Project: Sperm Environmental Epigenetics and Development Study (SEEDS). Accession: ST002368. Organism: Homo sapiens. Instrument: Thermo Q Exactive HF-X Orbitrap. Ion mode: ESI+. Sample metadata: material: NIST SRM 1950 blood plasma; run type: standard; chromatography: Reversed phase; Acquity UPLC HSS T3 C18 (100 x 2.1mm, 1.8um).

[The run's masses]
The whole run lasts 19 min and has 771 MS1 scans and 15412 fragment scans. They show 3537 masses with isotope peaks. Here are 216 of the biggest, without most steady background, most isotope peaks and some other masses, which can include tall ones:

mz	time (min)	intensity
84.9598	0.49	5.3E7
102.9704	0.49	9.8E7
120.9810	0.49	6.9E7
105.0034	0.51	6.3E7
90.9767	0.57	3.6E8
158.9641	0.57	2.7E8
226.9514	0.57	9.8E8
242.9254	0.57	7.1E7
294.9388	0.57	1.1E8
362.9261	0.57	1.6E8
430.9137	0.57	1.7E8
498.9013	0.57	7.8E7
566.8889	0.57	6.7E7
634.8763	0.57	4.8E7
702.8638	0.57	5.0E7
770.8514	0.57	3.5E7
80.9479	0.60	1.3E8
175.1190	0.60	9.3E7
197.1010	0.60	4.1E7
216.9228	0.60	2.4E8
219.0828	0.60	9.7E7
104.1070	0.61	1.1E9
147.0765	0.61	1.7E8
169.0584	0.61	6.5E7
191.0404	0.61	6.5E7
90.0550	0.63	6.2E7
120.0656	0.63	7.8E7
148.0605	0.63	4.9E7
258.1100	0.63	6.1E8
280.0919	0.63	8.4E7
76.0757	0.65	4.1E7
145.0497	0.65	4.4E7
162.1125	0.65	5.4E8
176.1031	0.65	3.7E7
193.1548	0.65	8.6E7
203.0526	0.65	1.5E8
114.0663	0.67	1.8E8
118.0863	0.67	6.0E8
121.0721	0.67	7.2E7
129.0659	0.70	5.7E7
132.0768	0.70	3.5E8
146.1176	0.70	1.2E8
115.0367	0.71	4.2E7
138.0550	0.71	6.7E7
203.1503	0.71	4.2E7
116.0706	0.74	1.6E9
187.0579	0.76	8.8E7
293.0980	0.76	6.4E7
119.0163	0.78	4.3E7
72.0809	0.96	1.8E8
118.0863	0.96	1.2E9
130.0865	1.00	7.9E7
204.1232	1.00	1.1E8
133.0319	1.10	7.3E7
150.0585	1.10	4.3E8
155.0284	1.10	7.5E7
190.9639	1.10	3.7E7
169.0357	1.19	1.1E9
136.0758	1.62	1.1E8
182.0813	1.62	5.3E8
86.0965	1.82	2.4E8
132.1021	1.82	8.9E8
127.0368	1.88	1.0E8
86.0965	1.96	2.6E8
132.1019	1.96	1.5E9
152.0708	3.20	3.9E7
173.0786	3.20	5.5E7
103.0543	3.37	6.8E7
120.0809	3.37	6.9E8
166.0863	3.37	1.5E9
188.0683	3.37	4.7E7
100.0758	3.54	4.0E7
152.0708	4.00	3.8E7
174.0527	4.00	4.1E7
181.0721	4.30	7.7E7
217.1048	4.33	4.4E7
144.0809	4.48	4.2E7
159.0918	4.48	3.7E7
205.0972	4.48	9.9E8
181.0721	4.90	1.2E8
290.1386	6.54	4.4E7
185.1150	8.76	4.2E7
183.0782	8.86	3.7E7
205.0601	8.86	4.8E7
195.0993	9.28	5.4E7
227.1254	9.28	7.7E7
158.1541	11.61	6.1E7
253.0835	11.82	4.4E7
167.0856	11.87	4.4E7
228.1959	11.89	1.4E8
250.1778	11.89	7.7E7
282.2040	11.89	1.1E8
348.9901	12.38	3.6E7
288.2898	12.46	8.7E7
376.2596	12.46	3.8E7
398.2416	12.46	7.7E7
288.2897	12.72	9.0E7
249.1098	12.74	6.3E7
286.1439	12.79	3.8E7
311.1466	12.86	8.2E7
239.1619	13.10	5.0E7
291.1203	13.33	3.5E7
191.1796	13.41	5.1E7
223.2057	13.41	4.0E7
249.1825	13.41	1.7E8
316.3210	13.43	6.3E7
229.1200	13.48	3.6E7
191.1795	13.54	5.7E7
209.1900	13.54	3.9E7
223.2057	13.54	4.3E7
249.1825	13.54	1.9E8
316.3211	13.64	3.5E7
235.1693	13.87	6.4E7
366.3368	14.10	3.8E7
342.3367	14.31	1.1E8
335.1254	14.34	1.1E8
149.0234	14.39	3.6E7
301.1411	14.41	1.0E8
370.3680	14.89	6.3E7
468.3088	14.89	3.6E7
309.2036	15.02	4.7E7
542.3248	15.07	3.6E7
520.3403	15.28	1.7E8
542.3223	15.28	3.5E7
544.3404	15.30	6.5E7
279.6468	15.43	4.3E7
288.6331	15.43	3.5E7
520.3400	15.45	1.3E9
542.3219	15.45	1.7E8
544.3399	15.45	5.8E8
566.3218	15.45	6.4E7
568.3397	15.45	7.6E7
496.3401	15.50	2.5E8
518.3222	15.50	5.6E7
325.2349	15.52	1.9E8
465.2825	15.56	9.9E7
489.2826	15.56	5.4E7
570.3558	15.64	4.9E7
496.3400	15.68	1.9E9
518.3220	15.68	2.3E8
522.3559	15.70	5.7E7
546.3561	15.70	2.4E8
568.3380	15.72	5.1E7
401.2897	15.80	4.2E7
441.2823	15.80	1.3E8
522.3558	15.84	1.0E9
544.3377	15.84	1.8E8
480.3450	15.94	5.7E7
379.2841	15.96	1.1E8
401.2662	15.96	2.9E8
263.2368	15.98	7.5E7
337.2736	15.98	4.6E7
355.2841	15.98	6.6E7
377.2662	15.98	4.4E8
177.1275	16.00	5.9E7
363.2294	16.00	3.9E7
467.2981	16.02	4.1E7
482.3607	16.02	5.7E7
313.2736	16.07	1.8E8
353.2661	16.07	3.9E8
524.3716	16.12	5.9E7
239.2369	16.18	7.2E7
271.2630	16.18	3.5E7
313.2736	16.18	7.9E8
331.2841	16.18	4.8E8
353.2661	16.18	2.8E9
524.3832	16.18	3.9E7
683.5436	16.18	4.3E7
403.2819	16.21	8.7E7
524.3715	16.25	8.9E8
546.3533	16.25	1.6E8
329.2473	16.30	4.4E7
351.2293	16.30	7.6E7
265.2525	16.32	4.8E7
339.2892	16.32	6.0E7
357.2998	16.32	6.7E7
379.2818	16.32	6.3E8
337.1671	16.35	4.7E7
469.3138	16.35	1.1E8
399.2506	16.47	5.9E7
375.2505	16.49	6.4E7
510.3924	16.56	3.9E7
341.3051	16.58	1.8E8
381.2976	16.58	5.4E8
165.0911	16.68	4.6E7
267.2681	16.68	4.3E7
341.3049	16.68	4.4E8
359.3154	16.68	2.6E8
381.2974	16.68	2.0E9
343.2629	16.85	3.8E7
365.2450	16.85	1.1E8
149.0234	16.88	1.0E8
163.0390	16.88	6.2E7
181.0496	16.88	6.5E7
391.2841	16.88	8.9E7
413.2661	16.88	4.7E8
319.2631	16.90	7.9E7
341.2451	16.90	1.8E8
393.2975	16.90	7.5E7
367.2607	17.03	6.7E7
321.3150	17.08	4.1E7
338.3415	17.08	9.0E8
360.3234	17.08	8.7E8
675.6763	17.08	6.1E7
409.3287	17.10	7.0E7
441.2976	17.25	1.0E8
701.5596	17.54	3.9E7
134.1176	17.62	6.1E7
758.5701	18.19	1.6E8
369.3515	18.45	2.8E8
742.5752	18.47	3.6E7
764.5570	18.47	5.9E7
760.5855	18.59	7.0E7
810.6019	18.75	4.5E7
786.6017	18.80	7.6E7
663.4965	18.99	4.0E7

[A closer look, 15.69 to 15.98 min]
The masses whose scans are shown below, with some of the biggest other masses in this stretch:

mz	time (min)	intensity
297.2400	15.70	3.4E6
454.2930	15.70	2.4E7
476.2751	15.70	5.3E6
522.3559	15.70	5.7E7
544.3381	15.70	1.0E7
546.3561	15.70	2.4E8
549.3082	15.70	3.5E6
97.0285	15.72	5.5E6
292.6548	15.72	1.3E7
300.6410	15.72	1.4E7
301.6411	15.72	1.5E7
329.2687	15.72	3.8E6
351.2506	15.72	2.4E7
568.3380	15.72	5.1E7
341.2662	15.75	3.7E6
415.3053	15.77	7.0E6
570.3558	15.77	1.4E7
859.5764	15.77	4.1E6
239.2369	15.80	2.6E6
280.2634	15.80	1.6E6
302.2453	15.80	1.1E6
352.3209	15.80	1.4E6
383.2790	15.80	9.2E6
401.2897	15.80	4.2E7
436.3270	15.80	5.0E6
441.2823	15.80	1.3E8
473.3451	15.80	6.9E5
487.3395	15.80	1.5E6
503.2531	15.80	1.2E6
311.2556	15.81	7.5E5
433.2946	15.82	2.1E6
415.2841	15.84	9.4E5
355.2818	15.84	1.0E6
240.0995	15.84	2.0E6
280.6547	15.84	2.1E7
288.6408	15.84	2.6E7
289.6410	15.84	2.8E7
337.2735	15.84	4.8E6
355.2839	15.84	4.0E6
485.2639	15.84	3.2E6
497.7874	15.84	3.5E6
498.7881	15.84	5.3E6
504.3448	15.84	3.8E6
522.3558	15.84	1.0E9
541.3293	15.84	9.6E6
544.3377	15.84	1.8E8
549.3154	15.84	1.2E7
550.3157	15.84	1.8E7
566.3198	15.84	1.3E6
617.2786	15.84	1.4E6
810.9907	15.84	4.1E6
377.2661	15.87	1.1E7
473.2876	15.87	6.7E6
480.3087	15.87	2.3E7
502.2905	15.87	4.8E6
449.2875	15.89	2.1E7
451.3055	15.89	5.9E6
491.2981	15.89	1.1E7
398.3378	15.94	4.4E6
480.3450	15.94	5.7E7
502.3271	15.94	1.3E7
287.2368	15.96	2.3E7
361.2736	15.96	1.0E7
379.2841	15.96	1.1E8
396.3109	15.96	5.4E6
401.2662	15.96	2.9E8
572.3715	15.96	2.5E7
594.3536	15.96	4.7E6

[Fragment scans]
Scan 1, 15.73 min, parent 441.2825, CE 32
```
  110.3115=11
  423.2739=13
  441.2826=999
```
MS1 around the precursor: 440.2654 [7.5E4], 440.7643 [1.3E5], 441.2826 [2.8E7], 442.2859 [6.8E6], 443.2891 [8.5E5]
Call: Ion formula C22H42NaO7+; adduct and structure open. This ion alone may not settle the call.

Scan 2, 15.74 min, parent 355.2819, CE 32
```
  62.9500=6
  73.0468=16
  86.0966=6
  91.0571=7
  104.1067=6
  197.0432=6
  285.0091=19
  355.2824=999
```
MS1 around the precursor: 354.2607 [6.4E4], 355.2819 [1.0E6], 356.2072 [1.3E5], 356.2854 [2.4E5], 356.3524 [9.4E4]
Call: Likely siloxane background ion. Confidence 0.95.

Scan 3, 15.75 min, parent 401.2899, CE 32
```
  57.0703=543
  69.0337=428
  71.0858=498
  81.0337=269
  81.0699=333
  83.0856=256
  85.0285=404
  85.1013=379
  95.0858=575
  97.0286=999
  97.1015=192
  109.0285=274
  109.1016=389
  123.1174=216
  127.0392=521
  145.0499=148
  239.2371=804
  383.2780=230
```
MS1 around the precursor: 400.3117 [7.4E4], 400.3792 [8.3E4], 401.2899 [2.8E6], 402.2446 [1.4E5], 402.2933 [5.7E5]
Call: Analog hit: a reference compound | CCCCCCCCCCCCCCCC(=O)OCC(O)c1oc(O)c(O)c1O | [M+H]+ | delta -13.9793 | +H2 -O. Formula C22H40O6, [M+H]+. Most simply a carbonyl reduced to CH2, position undetermined. Treat the relationship as a lead only.
Peaks: 57.0703 C4H9+; 69.0337 C4H5O+; 71.0858 C5H11+; 81.0337 C5H5O+; 81.0699 C6H9+; 83.0856 C6H11+; 85.0285 C4H5O2+; 85.1013 C6H13+; 95.0858 C7H11+; 97.0286 C5H5O2+; 97.1015 C7H13+; 109.1016 C8H13+; 123.1174 C9H15+; 127.0392 C6H7O3+; 145.0499 C6H9O4+; 239.2371 C16H31O+ (C6H10O5 lost)

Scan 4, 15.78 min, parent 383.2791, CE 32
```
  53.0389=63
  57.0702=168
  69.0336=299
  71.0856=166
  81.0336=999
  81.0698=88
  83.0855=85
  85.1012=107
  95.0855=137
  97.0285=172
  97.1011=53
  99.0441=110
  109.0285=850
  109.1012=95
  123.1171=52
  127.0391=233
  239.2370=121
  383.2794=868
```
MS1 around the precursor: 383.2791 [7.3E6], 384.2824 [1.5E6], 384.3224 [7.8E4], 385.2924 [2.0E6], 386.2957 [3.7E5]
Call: Comes out with scan 3, and the two masses fit one molecule, C22H40O6, as [M+H]+ there and [M+H-H2O]+ here. The ion is then C22H39O5+.
Peaks: 53.0389 C4H5+; 57.0702 C4H9+; 69.0336 C4H5O+; 71.0856 C5H11+; 81.0336 C5H5O+; 81.0698 C6H9+; 83.0855 C6H11+; 85.1012 C6H13+; 95.0855 C7H11+; 97.0285 C5H5O2+; 97.1011 C7H13+; 99.0441 C5H7O2+; 109.0285 C6H5O2+; 109.1012 C8H13+; 123.1171 C9H15+; 127.0391 C6H7O3+; 239.2370 C16H31O+ (C6H8O4 lost); 383.2794 precursor

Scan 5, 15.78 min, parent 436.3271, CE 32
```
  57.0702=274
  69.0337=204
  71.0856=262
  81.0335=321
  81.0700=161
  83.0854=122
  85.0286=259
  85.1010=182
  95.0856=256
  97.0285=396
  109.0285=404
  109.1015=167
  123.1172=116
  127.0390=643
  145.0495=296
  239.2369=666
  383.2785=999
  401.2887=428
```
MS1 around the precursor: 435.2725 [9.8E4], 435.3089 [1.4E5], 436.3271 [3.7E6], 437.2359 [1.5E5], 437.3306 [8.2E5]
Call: Appears at about the same time as scan 1, and the two masses fit one molecule, C22H42O7, as [M+Na]+ there and [M+NH4]+ here. So this ion is probably C22H46NO7+.
Possible structures for C22H42O7 [M+NH4]+ (probability): CCCCCCCCCCCCCCCC(=O)OCC1OC(O)C(O)C(O)C1O 0.08; CCCCCCCCCCCCCCCC(=O)OC1C(O)C(O)C(O)C(O)C1O 0.03; not listed 0.89
Peaks: 57.0702 C4H9+; 69.0337 C4H5O+; 71.0856 C5H11+; 81.0335 C5H5O+; 81.0700 C6H9+; 83.0854 C6H11+; 85.0286 C4H5O2+; 85.1010 C6H13+; 95.0856 C7H11+; 97.0285 C5H5O2+; 109.0285 C6H5O2+; 109.1015 C8H13+; 123.1172 C9H15+; 127.0390 C6H7O3+; 145.0495 C6H9O4+; 239.2369 C16H31O+ (C6H15NO6 lost); 383.2785 C22H39O5+ (2 H2O + NH3 lost); 401.2887 C22H41O6+ (H2O + NH3 lost)

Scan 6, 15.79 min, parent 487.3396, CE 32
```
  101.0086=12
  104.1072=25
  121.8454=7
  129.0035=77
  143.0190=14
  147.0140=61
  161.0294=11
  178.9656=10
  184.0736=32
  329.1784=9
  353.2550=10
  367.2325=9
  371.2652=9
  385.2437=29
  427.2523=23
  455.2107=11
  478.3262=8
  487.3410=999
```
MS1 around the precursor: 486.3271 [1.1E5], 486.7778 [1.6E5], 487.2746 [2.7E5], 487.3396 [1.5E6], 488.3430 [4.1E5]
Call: Small ions: 104.1072 C5H14NO+. Formula: undetermined. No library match.

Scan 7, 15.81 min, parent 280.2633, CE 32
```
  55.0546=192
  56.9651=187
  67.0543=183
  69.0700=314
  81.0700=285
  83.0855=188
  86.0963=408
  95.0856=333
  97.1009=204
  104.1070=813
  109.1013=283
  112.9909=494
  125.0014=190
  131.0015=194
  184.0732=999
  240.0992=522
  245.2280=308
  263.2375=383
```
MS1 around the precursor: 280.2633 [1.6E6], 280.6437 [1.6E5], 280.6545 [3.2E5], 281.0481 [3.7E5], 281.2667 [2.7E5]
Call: Mass differences fit NH3 to 263.2375. Small ions: 109.1013 C8H13+, 104.1070 C5H14NO+, 97.1009 C7H13+, 95.0856 C7H11+, 86.0963 C5H12N+, 83.0855 C6H11+, 81.0700 C6H9+, 69.0700 C5H9+, 67.0543 C5H7+, 55.0546 C4H7+. Formula: undetermined. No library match.

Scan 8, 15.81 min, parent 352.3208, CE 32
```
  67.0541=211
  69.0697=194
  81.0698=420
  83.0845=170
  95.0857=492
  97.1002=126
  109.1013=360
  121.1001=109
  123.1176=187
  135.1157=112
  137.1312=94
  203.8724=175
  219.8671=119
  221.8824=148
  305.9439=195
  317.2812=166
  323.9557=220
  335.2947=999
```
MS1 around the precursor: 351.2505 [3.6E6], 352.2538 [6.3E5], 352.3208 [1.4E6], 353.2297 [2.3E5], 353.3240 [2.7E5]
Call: Likely formula C22H38O2 ([M+NH4]+, ion C22H42NO2+). Confidence 0.87. Class: Fatty Acyls.
Peaks: 67.0541 C5H7+; 69.0697 C5H9+; 81.0698 C6H9+; 95.0857 C7H11+; 109.1013 C8H13+; 123.1176 C9H15+; 335.2947 C22H39O2+ (NH3 lost)

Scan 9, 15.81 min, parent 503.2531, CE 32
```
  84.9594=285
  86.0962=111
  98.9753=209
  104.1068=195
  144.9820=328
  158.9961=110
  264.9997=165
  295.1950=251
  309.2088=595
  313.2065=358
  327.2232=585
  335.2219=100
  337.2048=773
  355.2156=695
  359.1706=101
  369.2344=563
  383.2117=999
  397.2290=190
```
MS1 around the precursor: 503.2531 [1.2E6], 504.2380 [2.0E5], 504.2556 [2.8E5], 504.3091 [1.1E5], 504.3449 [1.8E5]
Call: Small ions: 104.1068 C5H14NO+, 86.0962 C5H12N+. Formula: undetermined. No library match.

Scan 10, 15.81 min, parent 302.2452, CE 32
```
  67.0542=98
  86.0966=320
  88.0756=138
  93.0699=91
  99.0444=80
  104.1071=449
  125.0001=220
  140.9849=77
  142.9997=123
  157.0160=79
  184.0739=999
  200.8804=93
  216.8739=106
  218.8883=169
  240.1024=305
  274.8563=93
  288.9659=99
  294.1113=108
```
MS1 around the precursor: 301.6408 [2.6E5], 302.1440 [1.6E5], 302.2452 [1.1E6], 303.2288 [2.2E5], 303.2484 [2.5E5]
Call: Small ions: 104.1071 C5H14NO+, 99.0444 C5H7O2+, 93.0699 C7H9+, 88.0756 C4H10NO+, 86.0966 C5H12N+, 67.0542 C5H7+. Formula: undetermined. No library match.

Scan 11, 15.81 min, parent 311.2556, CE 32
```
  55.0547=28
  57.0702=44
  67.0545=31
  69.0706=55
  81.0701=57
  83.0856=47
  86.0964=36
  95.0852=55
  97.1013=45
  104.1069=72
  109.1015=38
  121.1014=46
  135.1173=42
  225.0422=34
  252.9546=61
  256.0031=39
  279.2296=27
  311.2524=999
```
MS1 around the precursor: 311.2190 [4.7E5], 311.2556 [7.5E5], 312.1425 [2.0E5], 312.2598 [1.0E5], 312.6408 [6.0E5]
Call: Mass differences fit CH4O to 279.2296. Small ions: 109.1015 C8H13+, 104.1069 C5H14NO+, 97.1013 C7H13+, 95.0852 C7H11+, 86.0964 C5H12N+, 83.0856 C6H11+, 81.0701 C6H9+, 67.0545 C5H7+, 57.0702 C4H9+, 55.0547 C4H7+. Formula: undetermined. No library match.

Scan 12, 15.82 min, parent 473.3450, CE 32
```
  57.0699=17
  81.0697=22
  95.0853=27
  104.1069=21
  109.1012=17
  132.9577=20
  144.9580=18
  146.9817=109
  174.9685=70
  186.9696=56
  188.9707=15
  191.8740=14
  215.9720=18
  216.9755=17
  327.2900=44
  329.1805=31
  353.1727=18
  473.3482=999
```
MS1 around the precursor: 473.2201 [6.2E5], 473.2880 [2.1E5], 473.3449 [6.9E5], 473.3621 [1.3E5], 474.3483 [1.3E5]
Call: Small ions: 109.1012 C8H13+, 104.1069 C5H14NO+, 95.0853 C7H11+, 81.0697 C6H9+, 57.0699 C4H9+. Formula: undetermined. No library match. The spectrum may be mixed.

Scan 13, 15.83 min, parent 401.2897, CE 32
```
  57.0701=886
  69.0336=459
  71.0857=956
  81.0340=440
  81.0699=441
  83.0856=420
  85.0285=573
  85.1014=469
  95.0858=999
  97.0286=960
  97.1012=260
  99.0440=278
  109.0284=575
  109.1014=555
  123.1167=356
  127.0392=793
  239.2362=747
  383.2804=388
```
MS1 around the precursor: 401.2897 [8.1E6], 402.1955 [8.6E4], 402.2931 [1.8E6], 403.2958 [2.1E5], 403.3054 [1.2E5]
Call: Comes out with scan 5, and together they fit one molecule, C22H42O7, as [M+NH4]+ there and [M+H-H2O]+ here. So this ion is probably C22H41O6+.
Peaks: 57.0701 C4H9+; 69.0336 C4H5O+; 71.0857 C5H11+; 81.0340 C5H5O+; 81.0699 C6H9+; 83.0856 C6H11+; 85.0285 C4H5O2+; 85.1014 C6H13+; 95.0858 C7H11+; 97.0286 C5H5O2+; 97.1012 C7H13+; 99.0440 C5H7O2+; 109.1014 C8H13+; 123.1167 C9H15+; 127.0392 C6H7O3+; 239.2362 C16H31O+ (C6H10O5 lost)

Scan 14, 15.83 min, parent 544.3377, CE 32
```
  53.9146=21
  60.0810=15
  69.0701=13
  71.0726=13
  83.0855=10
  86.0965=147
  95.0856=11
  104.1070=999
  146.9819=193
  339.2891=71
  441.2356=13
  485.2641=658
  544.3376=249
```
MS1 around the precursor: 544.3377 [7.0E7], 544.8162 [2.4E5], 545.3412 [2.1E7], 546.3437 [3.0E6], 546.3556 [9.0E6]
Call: LPC 18:1, C26H52NO7P, [M+Na]+ (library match).
Peaks: 83.0855 C6H11+; 86.0965 C5H12N+; 95.0856 C7H11+; 104.1070 C5H14NO+; 146.9819 C2H5NaO4P+; 339.2891 C21H39O3+; 485.2641 C23H43NaO7P+ (C3H9N lost); 544.3376 precursor

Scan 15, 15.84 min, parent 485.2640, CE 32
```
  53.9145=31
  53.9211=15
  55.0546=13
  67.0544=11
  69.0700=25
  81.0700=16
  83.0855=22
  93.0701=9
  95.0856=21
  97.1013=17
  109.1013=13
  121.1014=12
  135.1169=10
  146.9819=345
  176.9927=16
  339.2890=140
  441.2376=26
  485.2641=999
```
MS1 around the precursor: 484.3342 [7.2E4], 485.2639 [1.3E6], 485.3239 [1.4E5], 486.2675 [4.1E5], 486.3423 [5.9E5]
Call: Appears at about the same time as scan 14, whose fragments include this mass, so it may be a piece broken off in the ion source. Without that clue: Tentative composition C23H43NaO7P+. Confidence 0.61.
Possible structures for C23H43O7P [M+Na]+ (probability): CCCCCCCCC=CCCCCCCCC(=O)OCC(O)COP1(=O)OCCO1 (in silico) 0.13; not listed 0.87
Peaks: 69.0700 C5H9+; 81.0700 C6H9+; 83.0855 C6H11+; 95.0856 C7H11+; 97.1013 C7H13+; 146.9819 C2H5NaO4P+; 176.9927 C3H7NaO5P+; 339.2890 C21H39O3+ (C2H4NaO4P lost); 441.2376 C21H39NaO6P+ (C2H4O lost); 485.2641 precursor

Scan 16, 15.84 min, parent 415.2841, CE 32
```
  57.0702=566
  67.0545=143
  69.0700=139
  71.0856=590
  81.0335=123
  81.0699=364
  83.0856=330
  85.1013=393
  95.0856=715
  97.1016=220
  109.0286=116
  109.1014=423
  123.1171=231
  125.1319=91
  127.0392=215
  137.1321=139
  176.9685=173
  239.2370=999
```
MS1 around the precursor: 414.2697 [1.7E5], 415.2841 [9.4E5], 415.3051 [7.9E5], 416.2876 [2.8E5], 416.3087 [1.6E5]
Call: Tentative composition C26H39O4+. Confidence 0.88.
Peaks: 57.0702 C4H9+; 67.0545 C5H7+; 69.0700 C5H9+; 71.0856 C5H11+; 81.0335 C5H5O+; 81.0699 C6H9+; 83.0856 C6H11+; 85.1013 C6H13+; 95.0856 C7H11+; 97.1016 C7H13+; 109.0286 C6H5O2+; 109.1014 C8H13+; 123.1171 C9H15+; 125.1319 C9H17+; 127.0392 C6H7O3+; 137.1321 C10H17+; 239.2370 C16H31O+ (C10H8O3 lost)

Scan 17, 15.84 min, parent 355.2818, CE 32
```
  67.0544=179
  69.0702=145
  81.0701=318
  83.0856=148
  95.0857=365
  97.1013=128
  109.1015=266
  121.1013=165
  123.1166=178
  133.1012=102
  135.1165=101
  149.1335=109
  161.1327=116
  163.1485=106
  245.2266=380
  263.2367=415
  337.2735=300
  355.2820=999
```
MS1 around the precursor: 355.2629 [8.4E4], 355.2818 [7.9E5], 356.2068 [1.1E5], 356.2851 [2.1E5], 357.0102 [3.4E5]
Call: Likely siloxane background ion. A better scan would help confirm this. Confidence 0.91.

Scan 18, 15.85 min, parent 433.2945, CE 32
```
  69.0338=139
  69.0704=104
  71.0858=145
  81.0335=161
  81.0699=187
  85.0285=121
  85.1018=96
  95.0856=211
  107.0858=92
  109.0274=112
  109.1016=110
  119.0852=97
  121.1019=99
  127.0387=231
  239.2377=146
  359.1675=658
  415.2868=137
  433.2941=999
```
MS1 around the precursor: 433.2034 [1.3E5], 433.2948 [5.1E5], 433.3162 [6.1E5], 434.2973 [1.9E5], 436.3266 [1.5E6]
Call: Tentative composition C26H41O5+. The call may need more than this one scan. Confidence 0.58. The spectrum may be mixed.
Peaks: 69.0338 C4H5O+; 69.0704 C5H9+; 71.0858 C5H11+; 81.0335 C5H5O+; 81.0699 C6H9+; 85.0285 C4H5O2+; 85.1018 C6H13+; 95.0856 C7H11+; 107.0858 C8H11+; 109.1016 C8H13+; 119.0852 C9H11+; 121.1019 C9H13+; 127.0387 C6H7O3+; 239.2377 C16H31O+ (C10H10O4 lost); 433.2941 precursor

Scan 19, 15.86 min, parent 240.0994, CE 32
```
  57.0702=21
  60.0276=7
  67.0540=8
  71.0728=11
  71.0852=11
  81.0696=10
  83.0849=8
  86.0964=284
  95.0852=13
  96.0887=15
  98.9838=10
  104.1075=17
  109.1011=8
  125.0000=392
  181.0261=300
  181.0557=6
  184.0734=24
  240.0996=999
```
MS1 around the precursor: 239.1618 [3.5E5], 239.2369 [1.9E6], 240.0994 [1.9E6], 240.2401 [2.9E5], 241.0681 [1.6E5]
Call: [M]+ of C8H19NO5P; a weak lead is C[N+](C)(C)CCOP(=O)(O)OCCC=O or something close to it. Confidence 0.50. Class: Organic phosphoric acids and derivatives.
Peaks: 57.0702 C4H9+ (C4H10NO5P lost); 86.0964 C5H12N+ (C3H7O5P lost); 104.1075 C5H14NO+ (C3H5O4P lost); 125.0000 C2H6O4P+ (C6H13NO lost); 181.0261 C5H10O5P+ (C3H9N lost); 184.0734 C5H15NO4P+ (C3H4O lost); 240.0996 precursor

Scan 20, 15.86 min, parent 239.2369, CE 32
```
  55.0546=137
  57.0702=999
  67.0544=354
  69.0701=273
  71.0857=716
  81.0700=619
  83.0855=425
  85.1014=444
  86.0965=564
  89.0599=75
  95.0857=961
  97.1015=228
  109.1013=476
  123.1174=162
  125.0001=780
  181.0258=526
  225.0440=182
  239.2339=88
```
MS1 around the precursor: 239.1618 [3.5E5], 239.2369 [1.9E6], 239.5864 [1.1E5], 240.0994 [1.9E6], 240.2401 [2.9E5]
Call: Comes out with scan 3, whose fragments include this mass, so it may be a piece formed before the scan. Going by this scan only: Small ions: 123.1174 C9H15+, 109.1013 C8H13+, 97.1015 C7H13+, 95.0857 C7H11+, 85.1014 C6H13+, 83.0855 C6H11+, 81.0700 C6H9+, 71.0857 C5H11+, 69.0701 C5H9+, 67.0544 C5H7+, 57.0702 C4H9+, 55.0546 C4H7+. Formula: undetermined. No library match.

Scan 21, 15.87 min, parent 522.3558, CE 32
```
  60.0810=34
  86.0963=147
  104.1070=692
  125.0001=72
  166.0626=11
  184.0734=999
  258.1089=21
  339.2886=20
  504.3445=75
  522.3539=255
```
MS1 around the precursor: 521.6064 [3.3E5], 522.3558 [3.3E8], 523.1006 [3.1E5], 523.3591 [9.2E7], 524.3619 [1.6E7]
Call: Comes out with scan 14, and the two masses fit one molecule, C26H52NO7P, as [M+Na]+ there and [M+H]+ here. lysophosphatidylcholine; LPC 18:1; C26H52NO7P; [M+H]+.
Peaks: 86.0963 C5H12N+; 104.1070 C5H14NO+; 125.0001 C2H6O4P+; 184.0734 C5H15NO4P+; 504.3445 C26H51NO6P+ (H2O lost); 522.3539 precursor

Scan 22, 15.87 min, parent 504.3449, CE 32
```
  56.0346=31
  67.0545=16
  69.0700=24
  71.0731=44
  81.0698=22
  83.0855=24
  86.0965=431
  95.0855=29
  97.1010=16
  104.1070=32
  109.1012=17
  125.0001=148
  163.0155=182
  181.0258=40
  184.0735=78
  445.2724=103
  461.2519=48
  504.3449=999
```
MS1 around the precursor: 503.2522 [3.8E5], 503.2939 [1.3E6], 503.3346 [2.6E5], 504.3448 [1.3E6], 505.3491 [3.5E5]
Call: Tentative composition C26H51NO6P+. Confidence 0.84. Class: Glycerophospholipids.
Peaks: 69.0700 C5H9+; 81.0698 C6H9+; 83.0855 C6H11+; 86.0965 C5H12N+; 95.0855 C7H11+; 104.1070 C5H14NO+; 125.0001 C2H6O4P+; 163.0155 C5H8O4P+; 181.0258 C5H10O5P+; 184.0735 C5H15NO4P+; 445.2724 C23H42O6P+ (C3H9N lost); 504.3449 precursor

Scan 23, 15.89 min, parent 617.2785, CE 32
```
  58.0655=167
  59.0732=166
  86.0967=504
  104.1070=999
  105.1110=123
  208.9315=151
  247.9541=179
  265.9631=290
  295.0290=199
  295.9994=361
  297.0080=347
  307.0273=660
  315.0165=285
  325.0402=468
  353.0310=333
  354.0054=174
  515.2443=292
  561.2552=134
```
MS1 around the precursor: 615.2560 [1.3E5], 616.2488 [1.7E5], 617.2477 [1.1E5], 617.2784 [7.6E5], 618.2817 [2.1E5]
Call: Small ions: 104.1070 C5H14NO+, 86.0967 C5H12N+, 58.0655 C3H8N+. Formula: undetermined. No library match.

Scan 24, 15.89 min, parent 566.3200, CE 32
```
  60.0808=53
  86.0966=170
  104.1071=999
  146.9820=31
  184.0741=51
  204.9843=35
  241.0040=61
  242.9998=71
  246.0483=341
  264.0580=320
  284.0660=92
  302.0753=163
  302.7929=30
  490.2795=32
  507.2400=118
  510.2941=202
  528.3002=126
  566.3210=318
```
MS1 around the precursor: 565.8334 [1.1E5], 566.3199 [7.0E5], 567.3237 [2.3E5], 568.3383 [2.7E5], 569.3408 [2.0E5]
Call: Elutes with scan 14, and the two masses fit one molecule, C26H52NO7P, as [M+Na]+ there and [M+2Na-H]+ here. Without that clue: Small ions: 104.1071 C5H14NO+, 86.0966 C5H12N+, 60.0808 C3H10N+. Formula: undetermined. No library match.

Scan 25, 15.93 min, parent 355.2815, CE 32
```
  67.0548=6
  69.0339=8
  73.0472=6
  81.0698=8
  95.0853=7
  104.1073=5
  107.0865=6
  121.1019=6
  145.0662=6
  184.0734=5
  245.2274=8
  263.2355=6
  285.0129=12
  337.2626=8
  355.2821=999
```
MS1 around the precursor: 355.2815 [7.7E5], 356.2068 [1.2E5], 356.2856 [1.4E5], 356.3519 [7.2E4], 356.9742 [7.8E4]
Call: Likely siloxane background ion. A better scan would help confirm this. Confidence 0.93.

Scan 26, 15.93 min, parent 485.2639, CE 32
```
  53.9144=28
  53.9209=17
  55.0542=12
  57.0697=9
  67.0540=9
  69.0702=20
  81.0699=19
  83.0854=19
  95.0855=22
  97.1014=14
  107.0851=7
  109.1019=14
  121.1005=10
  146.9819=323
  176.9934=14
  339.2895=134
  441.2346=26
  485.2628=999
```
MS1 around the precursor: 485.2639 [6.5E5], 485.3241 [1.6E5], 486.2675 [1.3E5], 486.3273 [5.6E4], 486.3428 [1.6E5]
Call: Elutes with scan 14, whose fragments include this mass, so it may be a piece broken off in the ion source. Going by this scan only: Tentative composition C23H43NaO7P+. Confidence 0.61.
Possible structures for C23H43O7P [M+Na]+ (probability): CCCCCCCCC=CCCCCCCCC(=O)OCC(O)COP1(=O)OCCO1 (in silico) 0.13; not listed 0.87
Peaks: 69.0702 C5H9+; 81.0699 C6H9+; 83.0854 C6H11+; 95.0855 C7H11+; 97.1014 C7H13+; 109.1019 C8H13+; 146.9819 C2H5NaO4P+; 176.9934 C3H7NaO5P+; 339.2895 C21H39O3+ (C2H4NaO4P lost); 485.2628 precursor

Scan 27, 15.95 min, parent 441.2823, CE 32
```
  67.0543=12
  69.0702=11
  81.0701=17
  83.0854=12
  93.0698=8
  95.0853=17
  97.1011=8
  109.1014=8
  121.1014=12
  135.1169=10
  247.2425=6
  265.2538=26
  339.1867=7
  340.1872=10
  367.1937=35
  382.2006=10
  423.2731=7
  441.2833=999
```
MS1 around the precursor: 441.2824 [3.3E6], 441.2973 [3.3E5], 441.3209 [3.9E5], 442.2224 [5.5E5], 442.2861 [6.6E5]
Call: Comes out with scan 5, and the two masses fit one molecule, C22H42O7, as [M+NH4]+ there and [M+Na]+ here. So this ion is probably C22H42NaO7+.
Peaks: 67.0543 C5H7+; 69.0702 C5H9+; 81.0701 C6H9+; 83.0854 C6H11+; 93.0698 C7H9+; 95.0853 C7H11+; 97.1011 C7H13+; 109.1014 C8H13+; 121.1014 C9H13+; 135.1169 C10H15+; 247.2425 C18H31+; 265.2538 C18H33O+ (C4H9NaO6 lost); 423.2731 C22H40NaO6+ (H2O lost); 441.2833 precursor

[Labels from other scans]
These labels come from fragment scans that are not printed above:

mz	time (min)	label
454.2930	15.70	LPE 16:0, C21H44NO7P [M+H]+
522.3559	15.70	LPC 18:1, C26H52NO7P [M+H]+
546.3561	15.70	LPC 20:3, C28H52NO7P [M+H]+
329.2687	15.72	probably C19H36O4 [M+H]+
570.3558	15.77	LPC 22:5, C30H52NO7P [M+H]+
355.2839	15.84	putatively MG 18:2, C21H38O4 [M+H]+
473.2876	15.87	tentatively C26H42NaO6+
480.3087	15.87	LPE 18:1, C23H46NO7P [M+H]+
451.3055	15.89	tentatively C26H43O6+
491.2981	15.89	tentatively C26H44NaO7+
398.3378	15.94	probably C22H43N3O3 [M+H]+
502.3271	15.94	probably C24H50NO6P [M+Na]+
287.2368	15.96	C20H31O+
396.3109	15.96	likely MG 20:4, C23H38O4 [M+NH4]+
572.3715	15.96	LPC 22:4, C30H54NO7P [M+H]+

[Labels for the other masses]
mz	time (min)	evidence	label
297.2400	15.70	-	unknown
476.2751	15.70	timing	probably [M+Na]+ of the molecule that gives 454.2930 (LPE 16:0)
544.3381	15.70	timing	probably [M+Na]+ of the molecule that gives 522.3559 (LPC 18:1)
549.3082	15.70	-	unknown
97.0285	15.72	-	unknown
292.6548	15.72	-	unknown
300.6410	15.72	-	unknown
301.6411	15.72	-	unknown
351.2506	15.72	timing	probably [M+Na]+ of the molecule that gives 329.2687 (C19H36O4)
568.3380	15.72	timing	probably [M+Na]+ of the molecule that gives 546.3561 (LPC 20:3)
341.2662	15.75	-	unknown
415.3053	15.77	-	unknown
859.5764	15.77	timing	probably [2M+Na]+ of the molecule that gives 441.2823 (C22H42O7)
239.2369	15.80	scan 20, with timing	probably an in-source fragment of the molecule that gives 401.2897 (C22H40O6)
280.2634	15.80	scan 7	unknown
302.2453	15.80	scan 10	unknown
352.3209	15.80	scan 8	probably C22H38O2 [M+NH4]+
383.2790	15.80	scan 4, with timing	probably [M+H-H2O]+ of the molecule that gives 401.2897 (C22H40O6)
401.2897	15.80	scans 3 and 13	probably C22H40O6 [M+H]+
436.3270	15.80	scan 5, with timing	probably [M+NH4]+ of the molecule that gives 441.2823 (C22H42O7)
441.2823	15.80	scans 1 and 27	probably C22H42O7 [M+Na]+
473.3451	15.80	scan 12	unknown
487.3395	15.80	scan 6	unknown
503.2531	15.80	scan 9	unknown
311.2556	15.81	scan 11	unknown
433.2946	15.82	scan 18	tentatively C26H41O5+ (the spectrum may be mixed)
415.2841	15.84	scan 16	tentatively C26H39O4+
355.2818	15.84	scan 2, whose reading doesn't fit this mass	unknown
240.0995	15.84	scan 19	tentatively C[N+](C)(C)CCOP(=O)(O)OCCC=O or an isomer, C8H19NO5P [M]+
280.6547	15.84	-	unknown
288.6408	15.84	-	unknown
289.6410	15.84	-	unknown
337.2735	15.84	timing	probably [M+H-H2O]+ of the molecule that gives 355.2839 (putatively MG 18:2)
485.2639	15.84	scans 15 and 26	tentatively C23H43NaO7P+
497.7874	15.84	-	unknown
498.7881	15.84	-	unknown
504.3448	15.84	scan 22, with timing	probably [M+H-H2O]+ of the molecule that gives 522.3558 (LPC 18:1)
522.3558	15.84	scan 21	LPC 18:1, C26H52NO7P [M+H]+
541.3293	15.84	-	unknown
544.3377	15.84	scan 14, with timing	probably [M+Na]+ of the molecule that gives 522.3558 (LPC 18:1)
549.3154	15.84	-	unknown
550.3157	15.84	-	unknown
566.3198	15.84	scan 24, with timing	probably [M+2Na-H]+ of the molecule that gives 522.3558 (LPC 18:1)
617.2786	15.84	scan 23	unknown
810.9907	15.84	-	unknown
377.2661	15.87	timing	probably [M+Na]+ of the molecule that gives 355.2839 (putatively MG 18:2)
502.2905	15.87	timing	probably [M+Na]+ of the molecule that gives 480.3087 (LPE 18:1)
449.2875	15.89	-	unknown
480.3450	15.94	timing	probably [M+H]+ of the molecule that gives 502.3271 (C24H50NO6P)
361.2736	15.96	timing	probably [M+H-H2O]+ of the molecule that gives 396.3109 (likely MG 20:4)
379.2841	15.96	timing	probably [M+H]+ of the molecule that gives 396.3109 (likely MG 20:4)
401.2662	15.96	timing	probably [M+Na]+ of the molecule that gives 396.3109 (likely MG 20:4)
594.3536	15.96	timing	probably [M+Na]+ of the molecule that gives 572.3715 (LPC 22:4)

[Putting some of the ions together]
- At 15.70 min, 2 masses probably come from one molecule, LPC 20:3 (C28H52NO7P): 546.3561 [M+H]+ and 568.3380 [M+Na]+.
- At 15.70 min, 2 masses probably come from one molecule, LPC 18:1 (C26H52NO7P): 522.3559 [M+H]+ and 544.3381 [M+Na]+.
- At 15.70 min, 2 masses probably come from one molecule, LPE 16:0 (C21H44NO7P): 454.2930 [M+H]+ and 476.2751 [M+Na]+.
- At 15.72 min, 2 masses probably come from one molecule, C19H36O4: 329.2687 [M+H]+ and 351.2506 [M+Na]+.
- At 15.80 min, 3 masses probably come from one molecule, C22H42O7: 441.2823 [M+Na]+, 436.3270 [M+NH4]+ and 859.5764 [2M+Na]+.
- At 15.80 min, 3 masses probably come from one molecule, C22H40O6: 401.2897 [M+H]+, 383.2790 [M+H-H2O]+ and 239.2369 fragment.
- At 15.84 min, 4 masses probably come from one molecule, LPC 18:1 (C26H52NO7P): 522.3558 [M+H]+, 544.3377 [M+Na]+, 504.3448 [M+H-H2O]+ and 566.3198 [M+2Na-H]+.
- At 15.84 min, 3 masses probably come from one molecule, putatively MG 18:2 (C21H38O4): 355.2839 [M+H]+, 377.2661 [M+Na]+ and 337.2735 [M+H-H2O]+.
- At 15.87 min, 2 masses probably come from one molecule, LPE 18:1 (C23H46NO7P): 480.3087 [M+H]+ and 502.2905 [M+Na]+.
- At 15.94 min, 2 masses probably come from one molecule, C24H50NO6P: 502.3271 [M+Na]+ and 480.3450 [M+H]+.
- At 15.96 min, 2 masses probably come from one molecule, LPC 22:4 (C30H54NO7P): 572.3715 [M+H]+ and 594.3536 [M+Na]+.
- At 15.96 min, 4 masses probably come from one molecule, likely MG 20:4 (C23H38O4): 396.3109 [M+NH4]+, 379.2841 [M+H]+, 401.2662 [M+Na]+ and 361.2736 [M+H-H2O]+.